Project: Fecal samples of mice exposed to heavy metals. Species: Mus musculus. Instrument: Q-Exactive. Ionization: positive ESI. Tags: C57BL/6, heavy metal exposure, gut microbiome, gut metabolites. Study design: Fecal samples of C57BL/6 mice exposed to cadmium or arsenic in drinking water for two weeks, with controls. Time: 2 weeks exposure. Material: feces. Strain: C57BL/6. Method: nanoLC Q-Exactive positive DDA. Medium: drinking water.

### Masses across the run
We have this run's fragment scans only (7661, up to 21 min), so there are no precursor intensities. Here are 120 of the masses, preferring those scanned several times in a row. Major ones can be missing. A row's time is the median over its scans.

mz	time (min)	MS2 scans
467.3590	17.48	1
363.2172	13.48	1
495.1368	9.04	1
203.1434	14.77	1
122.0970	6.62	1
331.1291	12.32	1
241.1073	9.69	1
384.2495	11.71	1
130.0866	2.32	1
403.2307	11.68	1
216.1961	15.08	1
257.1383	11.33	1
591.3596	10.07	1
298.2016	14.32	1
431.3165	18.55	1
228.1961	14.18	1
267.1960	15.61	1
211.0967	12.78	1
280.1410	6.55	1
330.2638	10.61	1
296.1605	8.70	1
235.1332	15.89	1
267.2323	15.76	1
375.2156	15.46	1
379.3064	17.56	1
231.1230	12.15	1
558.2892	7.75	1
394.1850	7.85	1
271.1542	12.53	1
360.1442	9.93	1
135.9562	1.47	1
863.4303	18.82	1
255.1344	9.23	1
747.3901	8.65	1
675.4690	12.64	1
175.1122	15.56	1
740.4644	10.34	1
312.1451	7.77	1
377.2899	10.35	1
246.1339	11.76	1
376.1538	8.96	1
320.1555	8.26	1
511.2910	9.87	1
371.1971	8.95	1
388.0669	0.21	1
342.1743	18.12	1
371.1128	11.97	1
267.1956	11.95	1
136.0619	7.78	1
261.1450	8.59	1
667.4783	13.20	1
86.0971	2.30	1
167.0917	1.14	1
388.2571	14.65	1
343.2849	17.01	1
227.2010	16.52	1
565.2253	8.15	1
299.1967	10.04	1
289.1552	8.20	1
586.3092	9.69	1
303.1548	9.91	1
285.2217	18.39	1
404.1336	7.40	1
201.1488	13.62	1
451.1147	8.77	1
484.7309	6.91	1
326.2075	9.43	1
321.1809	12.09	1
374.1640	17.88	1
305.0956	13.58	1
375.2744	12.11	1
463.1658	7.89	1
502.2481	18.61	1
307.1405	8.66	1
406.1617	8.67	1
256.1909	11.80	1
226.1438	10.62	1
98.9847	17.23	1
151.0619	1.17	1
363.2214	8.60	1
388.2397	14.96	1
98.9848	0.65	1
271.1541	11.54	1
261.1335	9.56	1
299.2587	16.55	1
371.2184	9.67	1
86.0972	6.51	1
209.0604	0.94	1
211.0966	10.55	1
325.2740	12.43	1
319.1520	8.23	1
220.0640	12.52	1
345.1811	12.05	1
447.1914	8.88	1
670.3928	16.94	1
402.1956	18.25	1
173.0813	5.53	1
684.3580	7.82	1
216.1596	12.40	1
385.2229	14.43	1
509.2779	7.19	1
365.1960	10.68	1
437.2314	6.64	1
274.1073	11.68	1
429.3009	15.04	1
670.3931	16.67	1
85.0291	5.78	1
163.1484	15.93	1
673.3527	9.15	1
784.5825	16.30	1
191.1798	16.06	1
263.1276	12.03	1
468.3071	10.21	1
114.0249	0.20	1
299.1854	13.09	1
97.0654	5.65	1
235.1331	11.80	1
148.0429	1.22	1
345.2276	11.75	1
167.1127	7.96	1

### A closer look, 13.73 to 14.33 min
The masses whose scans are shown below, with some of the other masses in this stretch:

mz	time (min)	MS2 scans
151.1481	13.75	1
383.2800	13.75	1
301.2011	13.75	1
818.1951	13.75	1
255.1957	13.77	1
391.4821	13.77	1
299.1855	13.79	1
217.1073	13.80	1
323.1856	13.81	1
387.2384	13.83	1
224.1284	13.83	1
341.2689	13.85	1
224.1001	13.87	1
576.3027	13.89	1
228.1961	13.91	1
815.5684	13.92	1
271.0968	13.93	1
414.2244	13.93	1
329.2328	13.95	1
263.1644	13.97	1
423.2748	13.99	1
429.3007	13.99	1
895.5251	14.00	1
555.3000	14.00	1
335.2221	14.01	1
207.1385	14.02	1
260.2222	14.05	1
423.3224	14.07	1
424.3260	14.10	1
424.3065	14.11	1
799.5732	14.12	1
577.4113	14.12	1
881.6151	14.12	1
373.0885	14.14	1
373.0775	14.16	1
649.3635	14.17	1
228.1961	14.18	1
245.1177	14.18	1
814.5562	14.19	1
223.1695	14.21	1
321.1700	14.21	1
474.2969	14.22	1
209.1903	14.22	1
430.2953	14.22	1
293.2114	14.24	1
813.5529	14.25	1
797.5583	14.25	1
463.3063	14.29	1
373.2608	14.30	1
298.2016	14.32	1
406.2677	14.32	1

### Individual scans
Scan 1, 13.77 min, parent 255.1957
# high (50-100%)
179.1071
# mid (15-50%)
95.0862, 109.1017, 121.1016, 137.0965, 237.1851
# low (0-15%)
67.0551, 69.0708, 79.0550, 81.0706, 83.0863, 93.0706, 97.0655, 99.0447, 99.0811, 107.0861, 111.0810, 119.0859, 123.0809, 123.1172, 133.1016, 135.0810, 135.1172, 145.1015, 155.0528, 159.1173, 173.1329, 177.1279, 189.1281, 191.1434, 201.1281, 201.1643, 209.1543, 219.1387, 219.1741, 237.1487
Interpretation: Ion C15H27O3+, likely [M+H]+ of C15H26O3; structure open.
Annotated peaks:
  m/z 237.1851 C15H25O2+ (H2O lost)
  m/z 209.1543 C13H21O2+ (C2H6O lost)
  m/z 201.1643 C15H21+ (3 H2O lost)
  m/z 191.1434 C13H19O+
  m/z 189.1281 C13H17O+
  m/z 177.1279 C12H17O+
  m/z 173.1329 C13H17+
  m/z 159.1173 C12H15+
  m/z 137.0965 C9H13O+
  m/z 135.1172 C10H15+
  m/z 135.0810 C9H11O+
  m/z 133.1016 C10H13+
  m/z 123.1172 C9H15+
  m/z 123.0809 C8H11O+
  m/z 121.1016 C9H13+
  m/z 119.0859 C9H11+
  m/z 111.0810 C7H11O+
  m/z 109.1017 C8H13+
  m/z 107.0861 C8H11+
  m/z 99.0811 C6H11O+
  m/z 99.0447 C5H7O2+
  m/z 97.0655 C6H9O+
  m/z 95.0862 C7H11+
  m/z 93.0706 C7H9+
  m/z 83.0863 C6H11+
  m/z 81.0706 C6H9+
  m/z 79.0550 C6H7+
  m/z 69.0708 C5H9+
  m/z 67.0551 C5H7+

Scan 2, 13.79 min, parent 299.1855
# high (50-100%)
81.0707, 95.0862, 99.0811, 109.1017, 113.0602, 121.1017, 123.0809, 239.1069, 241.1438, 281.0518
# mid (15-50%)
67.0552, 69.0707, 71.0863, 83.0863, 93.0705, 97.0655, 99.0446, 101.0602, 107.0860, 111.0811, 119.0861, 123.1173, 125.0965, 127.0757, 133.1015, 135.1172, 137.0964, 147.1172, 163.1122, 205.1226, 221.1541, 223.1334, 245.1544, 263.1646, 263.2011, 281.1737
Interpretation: Ion C16H27O5+, likely [M+H]+ of C16H26O5; structure open.
Annotated peaks:
  m/z 263.1646 C16H23O3+ (2 H2O lost)
  m/z 245.1544 C16H21O2+ (3 H2O lost)
  m/z 241.1438 C13H21O4+ (C3H6O lost)
  m/z 223.1334 C13H19O3+ (C3H8O2 lost)
  m/z 221.1541 C14H21O2+ (C2H6O3 lost)
  m/z 205.1226 C13H17O2+
  m/z 163.1122 C11H15O+
  m/z 147.1172 C11H15+
  m/z 137.0964 C9H13O+
  m/z 135.1172 C10H15+
  m/z 133.1015 C10H13+
  m/z 127.0757 C7H11O2+
  m/z 125.0965 C8H13O+
  m/z 123.1173 C9H15+
  m/z 123.0809 C8H11O+
  m/z 121.1017 C9H13+
  m/z 119.0861 C9H11+
  m/z 113.0602 C6H9O2+
  m/z 111.0811 C7H11O+
  m/z 109.1017 C8H13+
  m/z 107.0860 C8H11+
  m/z 101.0602 C5H9O2+
  m/z 99.0811 C6H11O+
  m/z 99.0446 C5H7O2+
  m/z 97.0655 C6H9O+
  m/z 95.0862 C7H11+
  m/z 93.0705 C7H9+
  m/z 83.0863 C6H11+
  m/z 81.0707 C6H9+
  m/z 71.0863 C5H11+
  m/z 69.0707 C5H9+
  m/z 67.0552 C5H7+
Candidates for C16H26O5 [M+H]+, with the chance of each:
  CC1CCC2(C)C(C)C(O)OC3OC4(C)CCC1C32OO4 (9%)
  CC1CCC2C(C)C(O)OC3OC4(C)CCC1C32COO4 (3%)
  CC1CCC2C(C)C(CO)OC3OC4(C)CCC1C32OO4 (3%)
  not listed (85%)

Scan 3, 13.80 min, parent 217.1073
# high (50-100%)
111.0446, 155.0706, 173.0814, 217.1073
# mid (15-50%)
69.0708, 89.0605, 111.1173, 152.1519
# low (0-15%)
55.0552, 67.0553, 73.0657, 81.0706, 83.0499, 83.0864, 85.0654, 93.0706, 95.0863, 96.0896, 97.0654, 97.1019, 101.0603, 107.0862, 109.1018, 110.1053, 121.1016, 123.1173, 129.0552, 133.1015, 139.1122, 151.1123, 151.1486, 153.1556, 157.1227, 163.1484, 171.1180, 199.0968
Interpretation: Tentatively Lactone G (AA-DEG), O=C1CCCCC(=O)OCCOCCO1 (C10H16O5, [M+H]+).
Annotated peaks:
  m/z 217.1073 precursor
  m/z 199.0968 C10H15O4+ (H2O lost)
  m/z 173.0814 C8H13O4+ (C2H4O lost)
  m/z 155.0706 C8H11O3+ (C2H6O2 lost)
  m/z 139.1122 C9H15O+ (CH2O4 lost)
  m/z 129.0552 C6H9O3+ (C4H8O2 lost)
  m/z 121.1016 C9H13+ (CH4O5 lost)
  m/z 111.1173 C8H15+
  m/z 111.0446 C6H7O2+
  m/z 109.1018 C8H13+
  m/z 107.0862 C8H11+
  m/z 101.0603 C5H9O2+
  m/z 97.1019 C7H13+
  m/z 97.0654 C6H9O+
  m/z 95.0863 C7H11+
  m/z 93.0706 C7H9+
  m/z 89.0605 C4H9O2+
  m/z 85.0654 C5H9O+
  m/z 83.0864 C6H11+
  m/z 83.0499 C5H7O+
  m/z 81.0706 C6H9+
  m/z 73.0657 C4H9O+
  m/z 69.0708 C5H9+
  m/z 67.0553 C5H7+
  m/z 55.0552 C4H7+
Candidates, with the chance of each:
  Lactone G (AA-DEG), O=C1CCCCC(=O)OCCOCCO1 as [M+H]+ (62%)
  bis(2-hydroxyethyl) hexanedioate, O=C(CCCCC(=O)OCCO)OCCO as [M+H-H2O]+ (7%)
  6-[2-(2-hydroxyethoxy)ethoxy]-6-oxohexanoic acid, O=C(O)CCCCC(=O)OCCOCCO as [M+H-H2O]+ (6%)
  not listed (25%)

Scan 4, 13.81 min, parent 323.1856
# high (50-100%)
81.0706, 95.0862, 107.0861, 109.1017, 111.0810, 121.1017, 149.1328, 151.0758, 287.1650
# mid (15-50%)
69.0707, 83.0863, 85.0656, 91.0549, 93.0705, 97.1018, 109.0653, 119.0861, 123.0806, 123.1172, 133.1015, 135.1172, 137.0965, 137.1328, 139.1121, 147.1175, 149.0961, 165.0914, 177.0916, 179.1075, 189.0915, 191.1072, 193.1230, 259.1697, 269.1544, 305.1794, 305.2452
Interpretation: Ion C18H27O5+, likely [M+H]+ of C18H26O5; structure open.
Annotated peaks:
  m/z 287.1650 C18H23O3+ (2 H2O lost)
  m/z 269.1544 C18H21O2+ (3 H2O lost)
  m/z 259.1697 C17H23O2+ (CH2O2 + H2O lost)
  m/z 193.1230 C12H17O2+
  m/z 191.1072 C12H15O2+
  m/z 189.0915 C12H13O2+
  m/z 179.1075 C11H15O2+
  m/z 177.0916 C11H13O2+
  m/z 165.0914 C10H13O2+
  m/z 151.0758 C9H11O2+
  m/z 149.1328 C11H17+
  m/z 149.0961 C10H13O+
  m/z 147.1175 C11H15+
  m/z 139.1121 C9H15O+
  m/z 137.1328 C10H17+
  m/z 137.0965 C9H13O+
  m/z 135.1172 C10H15+
  m/z 133.1015 C10H13+
  m/z 123.1172 C9H15+
  m/z 123.0806 C8H11O+
  m/z 121.1017 C9H13+
  m/z 119.0861 C9H11+
  m/z 111.0810 C7H11O+
  m/z 109.1017 C8H13+
  m/z 109.0653 C7H9O+
  m/z 107.0861 C8H11+
  m/z 97.1018 C7H13+
  m/z 95.0862 C7H11+
  m/z 93.0705 C7H9+
  m/z 91.0549 C7H7+
  m/z 85.0656 C5H9O+
  m/z 83.0863 C6H11+
  m/z 81.0706 C6H9+
  m/z 69.0707 C5H9+

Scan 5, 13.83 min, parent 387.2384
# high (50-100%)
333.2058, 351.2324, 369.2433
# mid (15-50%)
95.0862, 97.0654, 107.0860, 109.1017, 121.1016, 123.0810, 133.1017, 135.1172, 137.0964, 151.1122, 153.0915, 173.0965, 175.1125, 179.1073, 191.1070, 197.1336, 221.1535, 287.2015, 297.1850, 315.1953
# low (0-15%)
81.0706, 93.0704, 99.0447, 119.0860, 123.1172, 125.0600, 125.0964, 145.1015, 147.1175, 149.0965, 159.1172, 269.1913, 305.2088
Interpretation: Ion C20H35O7+, likely [M+H]+ of C20H34O7; structure open.
Annotated peaks:
  m/z 333.2058 C20H29O4+ (3 H2O lost)
  m/z 315.1953 C20H27O3+
  m/z 297.1850 C20H25O2+
  m/z 287.2015 C19H27O2+
  m/z 269.1913 C19H25O+
  m/z 221.1535 C14H21O2+
  m/z 197.1336 C15H17+
  m/z 191.1070 C12H15O2+
  m/z 179.1073 C11H15O2+
  m/z 175.1125 C12H15O+
  m/z 173.0965 C12H13O+
  m/z 159.1172 C12H15+
  m/z 153.0915 C9H13O2+
  m/z 151.1122 C10H15O+
  m/z 149.0965 C10H13O+
  m/z 147.1175 C11H15+
  m/z 145.1015 C11H13+
  m/z 137.0964 C9H13O+
  m/z 135.1172 C10H15+
  m/z 133.1017 C10H13+
  m/z 125.0964 C8H13O+
  m/z 125.0600 C7H9O2+
  m/z 123.1172 C9H15+
  m/z 123.0810 C8H11O+
  m/z 121.1016 C9H13+
  m/z 119.0860 C9H11+
  m/z 109.1017 C8H13+
  m/z 107.0860 C8H11+
  m/z 99.0447 C5H7O2+
  m/z 97.0654 C6H9O+
  m/z 95.0862 C7H11+
  m/z 93.0704 C7H9+
  m/z 81.0706 C6H9+

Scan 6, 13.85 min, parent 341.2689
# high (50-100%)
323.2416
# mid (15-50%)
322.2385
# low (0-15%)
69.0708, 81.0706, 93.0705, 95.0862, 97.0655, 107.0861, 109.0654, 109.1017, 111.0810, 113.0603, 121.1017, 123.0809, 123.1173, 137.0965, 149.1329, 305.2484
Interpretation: Ion C20H37O4+, likely [M+H]+ of C20H36O4; structure open. Some main peaks are unassigned, so the spectrum may be mixed.

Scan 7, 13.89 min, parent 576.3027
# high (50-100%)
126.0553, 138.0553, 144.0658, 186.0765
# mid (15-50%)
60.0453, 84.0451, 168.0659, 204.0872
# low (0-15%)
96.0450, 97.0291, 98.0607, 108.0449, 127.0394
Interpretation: Tentative composition C27H46NO12+.
Annotated peaks:
  m/z 204.0872 C8H14NO5+
  m/z 186.0765 C8H12NO4+
  m/z 168.0659 C8H10NO3+
  m/z 144.0658 C6H10NO3+
  m/z 138.0553 C7H8NO2+
  m/z 127.0394 C6H7O3+
  m/z 126.0553 C6H8NO2+
  m/z 108.0449 C6H6NO+
  m/z 98.0607 C5H8NO+
  m/z 97.0291 C5H5O2+
  m/z 96.0450 C5H6NO+
  m/z 84.0451 C4H6NO+
  m/z 60.0453 C2H6NO+

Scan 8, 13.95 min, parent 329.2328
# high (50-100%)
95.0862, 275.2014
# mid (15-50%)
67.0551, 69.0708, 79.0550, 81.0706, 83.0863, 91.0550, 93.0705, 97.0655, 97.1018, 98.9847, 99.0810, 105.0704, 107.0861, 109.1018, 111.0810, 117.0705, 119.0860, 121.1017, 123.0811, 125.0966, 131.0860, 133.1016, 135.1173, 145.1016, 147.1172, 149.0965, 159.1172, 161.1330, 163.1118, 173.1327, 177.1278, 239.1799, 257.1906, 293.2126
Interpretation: Neutral losses: 2 H2O to 293.2126, 3 H2O to 275.2014. Small ions: 135.1173 C10H15+, 123.0811 C8H11O+, 121.1017 C9H13+, 119.0860 C9H11+, 117.0705 C9H9+, 111.0810 C7H11O+, 109.1018 C8H13+, 107.0861 C8H11+, 105.0704 C8H9+, 99.0810 C6H11O+, 97.1018 C7H13+, 97.0655 C6H9O+, 95.0862 C7H11+, 93.0705 C7H9+, 91.0550 C7H7+, 83.0863 C6H11+, 81.0706 C6H9+, 79.0550 C6H7+, 69.0708 C5H9+, 67.0551 C5H7+.

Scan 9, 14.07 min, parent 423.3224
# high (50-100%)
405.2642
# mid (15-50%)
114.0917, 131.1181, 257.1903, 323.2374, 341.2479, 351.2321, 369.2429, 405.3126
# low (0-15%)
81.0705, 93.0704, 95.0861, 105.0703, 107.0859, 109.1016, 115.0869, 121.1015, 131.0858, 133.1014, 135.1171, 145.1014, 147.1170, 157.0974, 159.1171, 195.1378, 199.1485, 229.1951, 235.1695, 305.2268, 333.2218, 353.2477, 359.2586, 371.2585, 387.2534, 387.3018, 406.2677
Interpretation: Composition C24H43N2O4+; not identified further. A better scan would help confirm this. Some main peaks are unassigned, so the spectrum may be mixed.

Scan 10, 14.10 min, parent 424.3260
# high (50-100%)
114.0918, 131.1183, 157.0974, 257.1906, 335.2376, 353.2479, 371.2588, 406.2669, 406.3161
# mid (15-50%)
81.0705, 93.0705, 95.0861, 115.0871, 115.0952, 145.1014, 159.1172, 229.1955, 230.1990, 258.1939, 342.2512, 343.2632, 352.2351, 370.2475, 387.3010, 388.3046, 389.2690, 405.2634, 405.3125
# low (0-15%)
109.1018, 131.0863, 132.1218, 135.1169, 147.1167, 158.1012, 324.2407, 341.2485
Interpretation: Neutral losses: H2O to 406.3161, 2 H2O to 388.3046. Small ions: 159.1172 C12H15+, 147.1167 C11H15+, 145.1014 C11H13+, 135.1169 C10H15+, 131.0863 C10H11+, 115.0871 C5H11N2O+, 114.0918 C6H12NO+, 109.1018 C8H13+, 95.0861 C7H11+, 93.0705 C7H9+, 81.0705 C6H9+.

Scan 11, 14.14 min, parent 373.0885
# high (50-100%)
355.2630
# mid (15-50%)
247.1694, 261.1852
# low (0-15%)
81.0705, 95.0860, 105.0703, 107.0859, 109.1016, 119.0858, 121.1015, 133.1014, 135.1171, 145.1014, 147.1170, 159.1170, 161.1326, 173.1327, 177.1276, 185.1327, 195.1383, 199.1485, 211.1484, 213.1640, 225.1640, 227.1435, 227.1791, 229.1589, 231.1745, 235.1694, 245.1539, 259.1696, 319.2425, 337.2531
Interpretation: Small ions: 161.1326 C12H17+, 159.1170 C12H15+, 147.1170 C11H15+, 145.1014 C11H13+, 135.1171 C10H15+, 133.1014 C10H13+, 121.1015 C9H13+, 119.0858 C9H11+, 107.0859 C8H11+, 95.0860 C7H11+.

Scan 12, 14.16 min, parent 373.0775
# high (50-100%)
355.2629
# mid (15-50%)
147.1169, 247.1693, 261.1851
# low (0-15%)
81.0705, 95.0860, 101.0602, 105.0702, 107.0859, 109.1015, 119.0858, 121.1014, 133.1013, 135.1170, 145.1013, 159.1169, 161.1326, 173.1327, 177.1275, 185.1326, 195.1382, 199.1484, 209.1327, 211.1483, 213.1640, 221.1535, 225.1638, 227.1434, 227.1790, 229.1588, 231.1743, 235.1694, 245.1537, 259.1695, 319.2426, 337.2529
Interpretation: Small ions: 161.1326 C12H17+, 159.1169 C12H15+, 147.1169 C11H15+, 145.1013 C11H13+, 135.1170 C10H15+, 133.1013 C10H13+, 121.1014 C9H13+, 119.0858 C9H11+, 107.0859 C8H11+, 95.0860 C7H11+.

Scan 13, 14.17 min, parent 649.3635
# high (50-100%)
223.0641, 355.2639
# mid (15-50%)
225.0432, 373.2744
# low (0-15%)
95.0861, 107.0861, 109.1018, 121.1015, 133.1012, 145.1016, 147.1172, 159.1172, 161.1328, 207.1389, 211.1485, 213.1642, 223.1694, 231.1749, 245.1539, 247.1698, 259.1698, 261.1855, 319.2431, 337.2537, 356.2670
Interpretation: Small ions: 161.1328 C12H17+, 159.1172 C12H15+, 147.1172 C11H15+.

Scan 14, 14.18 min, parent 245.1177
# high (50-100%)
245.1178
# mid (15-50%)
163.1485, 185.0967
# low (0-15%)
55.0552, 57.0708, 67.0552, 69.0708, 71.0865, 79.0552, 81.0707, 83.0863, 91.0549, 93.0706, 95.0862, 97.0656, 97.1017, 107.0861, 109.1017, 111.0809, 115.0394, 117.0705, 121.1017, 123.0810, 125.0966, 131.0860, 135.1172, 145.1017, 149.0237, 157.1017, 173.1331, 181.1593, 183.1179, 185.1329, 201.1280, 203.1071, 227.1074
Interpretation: Tentative composition C15H17O3+.
Annotated peaks:
  m/z 245.1178 precursor
  m/z 227.1074 C15H15O2+ (H2O lost)
  m/z 203.1071 C13H15O2+ (C2H2O lost)
  m/z 201.1280 C14H17O+ (CO2 lost)
  m/z 185.0967 C13H13O+ (C2H4O2 lost)
  m/z 183.1179 C14H15+ (CH2O3 lost)
  m/z 173.1331 C13H17+ (C2O3 lost)
  m/z 157.1017 C12H13+ (C3H4O3 lost)
  m/z 149.0237 C8H5O3+ (C7H12 lost)
  m/z 145.1017 C11H13+
  m/z 131.0860 C10H11+
  m/z 125.0966 C8H13O+
  m/z 123.0810 C8H11O+
  m/z 121.1017 C9H13+
  m/z 117.0705 C9H9+
  m/z 115.0394 C5H7O3+
  m/z 111.0809 C7H11O+
  m/z 109.1017 C8H13+
  m/z 107.0861 C8H11+
  m/z 97.1017 C7H13+
  m/z 97.0656 C6H9O+
  m/z 95.0862 C7H11+
  m/z 93.0706 C7H9+
  m/z 91.0549 C7H7+
  m/z 83.0863 C6H11+
  m/z 81.0707 C6H9+
  m/z 79.0552 C6H7+
  m/z 71.0865 C5H11+
  m/z 69.0708 C5H9+
  m/z 67.0552 C5H7+
  m/z 57.0708 C4H9+
  m/z 55.0552 C4H7+

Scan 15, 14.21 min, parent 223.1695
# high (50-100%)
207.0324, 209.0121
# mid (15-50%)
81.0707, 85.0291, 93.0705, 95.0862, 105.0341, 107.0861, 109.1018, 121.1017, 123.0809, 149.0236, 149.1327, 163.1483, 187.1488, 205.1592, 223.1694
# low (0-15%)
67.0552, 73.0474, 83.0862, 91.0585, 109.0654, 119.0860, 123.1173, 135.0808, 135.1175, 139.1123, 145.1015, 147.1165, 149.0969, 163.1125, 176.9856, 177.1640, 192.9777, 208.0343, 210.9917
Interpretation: Ion C14H23O2+, likely [M+H]+ of C14H22O2; structure open.
Annotated peaks:
  m/z 223.1694 precursor
  m/z 205.1592 C14H21O+ (H2O lost)
  m/z 187.1488 C14H19+ (2 H2O lost)
  m/z 177.1640 C13H21+ (CH2O2 lost)
  m/z 163.1483 C12H19+ (C2H4O2 lost)
  m/z 163.1125 C11H15O+ (C3H8O lost)
  m/z 149.1327 C11H17+ (C3H6O2 lost)
  m/z 149.0969 C10H13O+ (C4H10O lost)
  m/z 147.1165 C11H15+ (C3H8O2 lost)
  m/z 145.1015 C11H13+
  m/z 139.1123 C9H15O+ (C5H8O lost)
  m/z 135.1175 C10H15+ (C4H8O2 lost)
  m/z 135.0808 C9H11O+ (C5H12O lost)
  m/z 123.1173 C9H15+
  m/z 123.0809 C8H11O+
  m/z 121.1017 C9H13+
  m/z 119.0860 C9H11+
  m/z 109.1018 C8H13+
  m/z 109.0654 C7H9O+
  m/z 107.0861 C8H11+
  m/z 105.0341 C7H5O+
  m/z 95.0862 C7H11+
  m/z 93.0705 C7H9+
  m/z 85.0291 C4H5O2+
  m/z 83.0862 C6H11+
  m/z 81.0707 C6H9+
  m/z 67.0552 C5H7+
Candidates for C14H22O2 [M+H]+, with the chance of each:
  2,5-Di-tert-butylhydroquinone, CC(C)(C)c1cc(O)c(C(C)(C)C)cc1O (11%)
  Rishitin, C=C(C)C1CCC2=C(C1)C(C)C(O)C(O)C2 (7%)
  not listed (82%)

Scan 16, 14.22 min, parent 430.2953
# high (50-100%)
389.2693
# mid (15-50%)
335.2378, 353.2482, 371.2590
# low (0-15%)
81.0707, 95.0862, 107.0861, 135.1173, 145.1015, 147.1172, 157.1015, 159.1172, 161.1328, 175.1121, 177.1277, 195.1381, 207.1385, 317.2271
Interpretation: Tentative composition C26H40NO4+. This ion alone may not settle the call.
Annotated peaks:
  m/z 389.2693 C24H37O4+ (C2H3N lost)
  m/z 371.2590 C24H35O3+ (C2H5NO lost)
  m/z 353.2482 C24H33O2+ (C2H7NO2 lost)
  m/z 335.2378 C24H31O+
  m/z 317.2271 C24H29+
  m/z 207.1385 C13H19O2+
  m/z 195.1381 C12H19O2+
  m/z 177.1277 C12H17O+
  m/z 175.1121 C12H15O+
  m/z 161.1328 C12H17+
  m/z 159.1172 C12H15+
  m/z 157.1015 C12H13+
  m/z 147.1172 C11H15+
  m/z 145.1015 C11H13+
  m/z 135.1173 C10H15+
  m/z 107.0861 C8H11+
  m/z 95.0862 C7H11+
  m/z 81.0707 C6H9+

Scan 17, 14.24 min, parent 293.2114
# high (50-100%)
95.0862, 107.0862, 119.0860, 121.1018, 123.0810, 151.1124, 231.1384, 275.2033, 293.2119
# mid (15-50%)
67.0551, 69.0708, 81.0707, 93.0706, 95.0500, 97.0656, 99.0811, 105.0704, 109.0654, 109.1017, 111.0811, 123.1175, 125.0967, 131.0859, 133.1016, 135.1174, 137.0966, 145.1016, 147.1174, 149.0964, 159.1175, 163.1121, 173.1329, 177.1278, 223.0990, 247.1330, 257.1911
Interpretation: Composition C18H29O3+; not identified further.
Annotated peaks:
  m/z 293.2119 precursor
  m/z 257.1911 C18H25O+ (2 H2O lost)
  m/z 231.1384 C15H19O2+
  m/z 177.1278 C12H17O+
  m/z 173.1329 C13H17+
  m/z 163.1121 C11H15O+
  m/z 159.1175 C12H15+
  m/z 151.1124 C10H15O+
  m/z 149.0964 C10H13O+
  m/z 147.1174 C11H15+
  m/z 145.1016 C11H13+
  m/z 137.0966 C9H13O+
  m/z 135.1174 C10H15+
  m/z 133.1016 C10H13+
  m/z 131.0859 C10H11+
  m/z 125.0967 C8H13O+
  m/z 123.1175 C9H15+
  m/z 123.0810 C8H11O+
  m/z 121.1018 C9H13+
  m/z 119.0860 C9H11+
  m/z 111.0811 C7H11O+
  m/z 109.1017 C8H13+
  m/z 109.0654 C7H9O+
  m/z 107.0862 C8H11+
  m/z 105.0704 C8H9+
  m/z 99.0811 C6H11O+
  m/z 97.0656 C6H9O+
  m/z 95.0862 C7H11+
  m/z 95.0500 C6H7O+
  m/z 93.0706 C7H9+
  m/z 81.0707 C6H9+
  m/z 69.0708 C5H9+
  m/z 67.0551 C5H7+

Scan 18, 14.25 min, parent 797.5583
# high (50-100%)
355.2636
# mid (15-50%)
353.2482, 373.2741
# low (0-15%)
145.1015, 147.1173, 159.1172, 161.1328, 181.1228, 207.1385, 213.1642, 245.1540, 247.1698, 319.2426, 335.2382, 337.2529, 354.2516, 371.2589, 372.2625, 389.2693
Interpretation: Small ions: 161.1328 C12H17+, 159.1172 C12H15+.

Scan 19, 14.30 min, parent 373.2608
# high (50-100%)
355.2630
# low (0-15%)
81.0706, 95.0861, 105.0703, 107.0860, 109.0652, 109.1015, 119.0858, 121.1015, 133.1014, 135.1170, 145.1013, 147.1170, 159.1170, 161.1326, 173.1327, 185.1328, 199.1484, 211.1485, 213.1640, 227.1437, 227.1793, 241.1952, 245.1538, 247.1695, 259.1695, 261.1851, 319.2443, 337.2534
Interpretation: Tentative composition C20H37O6+. A better scan would help confirm this. Some main peaks are unassigned, so the spectrum may be mixed.

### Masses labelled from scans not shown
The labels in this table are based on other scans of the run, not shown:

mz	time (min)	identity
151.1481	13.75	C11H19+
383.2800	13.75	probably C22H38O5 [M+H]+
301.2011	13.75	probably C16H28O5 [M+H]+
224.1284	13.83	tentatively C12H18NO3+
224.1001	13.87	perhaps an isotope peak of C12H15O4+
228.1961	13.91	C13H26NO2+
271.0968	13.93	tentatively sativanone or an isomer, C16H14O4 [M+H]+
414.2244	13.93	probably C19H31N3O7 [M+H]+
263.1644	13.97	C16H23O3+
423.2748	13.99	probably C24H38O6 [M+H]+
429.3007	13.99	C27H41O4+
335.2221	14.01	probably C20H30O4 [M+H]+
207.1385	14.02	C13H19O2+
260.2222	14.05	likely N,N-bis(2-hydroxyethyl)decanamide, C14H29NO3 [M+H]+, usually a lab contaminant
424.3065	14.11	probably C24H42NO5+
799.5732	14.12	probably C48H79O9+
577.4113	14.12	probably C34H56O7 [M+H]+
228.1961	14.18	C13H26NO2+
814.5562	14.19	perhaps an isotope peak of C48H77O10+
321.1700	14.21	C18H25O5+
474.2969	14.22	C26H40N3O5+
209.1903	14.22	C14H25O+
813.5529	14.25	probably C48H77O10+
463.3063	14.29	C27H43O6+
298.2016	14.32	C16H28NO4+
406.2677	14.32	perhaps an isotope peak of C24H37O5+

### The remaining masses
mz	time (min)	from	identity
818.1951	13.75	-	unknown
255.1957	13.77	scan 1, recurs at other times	probably C15H26O3 [M+H]+ (perhaps background, or a peak's tail)
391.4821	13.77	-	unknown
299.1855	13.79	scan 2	probably C16H26O5 [M+H]+
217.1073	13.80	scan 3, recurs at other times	tentatively Lactone G (AA-DEG), C10H16O5 [M+H]+, usually a lab contaminant (perhaps background, or a peak's tail)
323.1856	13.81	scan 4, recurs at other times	probably C18H26O5 [M+H]+ (perhaps background, or a peak's tail)
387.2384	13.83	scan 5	probably C20H34O7 [M+H]+
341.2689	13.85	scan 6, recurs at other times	probably C20H36O4 [M+H]+ (the spectrum may be mixed) (perhaps background, or a peak's tail)
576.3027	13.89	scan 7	tentatively C27H46NO12+
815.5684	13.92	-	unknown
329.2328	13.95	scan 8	unknown
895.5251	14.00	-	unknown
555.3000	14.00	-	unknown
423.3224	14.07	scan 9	probably C24H43N2O4+ (the spectrum may be mixed)
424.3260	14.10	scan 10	unknown
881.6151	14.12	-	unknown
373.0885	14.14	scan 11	unknown
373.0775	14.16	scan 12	unknown
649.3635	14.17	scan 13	unknown
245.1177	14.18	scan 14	tentatively C15H17O3+
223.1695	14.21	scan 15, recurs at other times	probably C14H22O2 [M+H]+ (perhaps background, or a peak's tail)
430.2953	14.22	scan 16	tentatively C26H40NO4+
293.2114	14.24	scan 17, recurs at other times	C18H29O3+ (perhaps background, or a peak's tail)
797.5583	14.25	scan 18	unknown
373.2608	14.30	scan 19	tentatively C20H37O6+ (the spectrum may be mixed)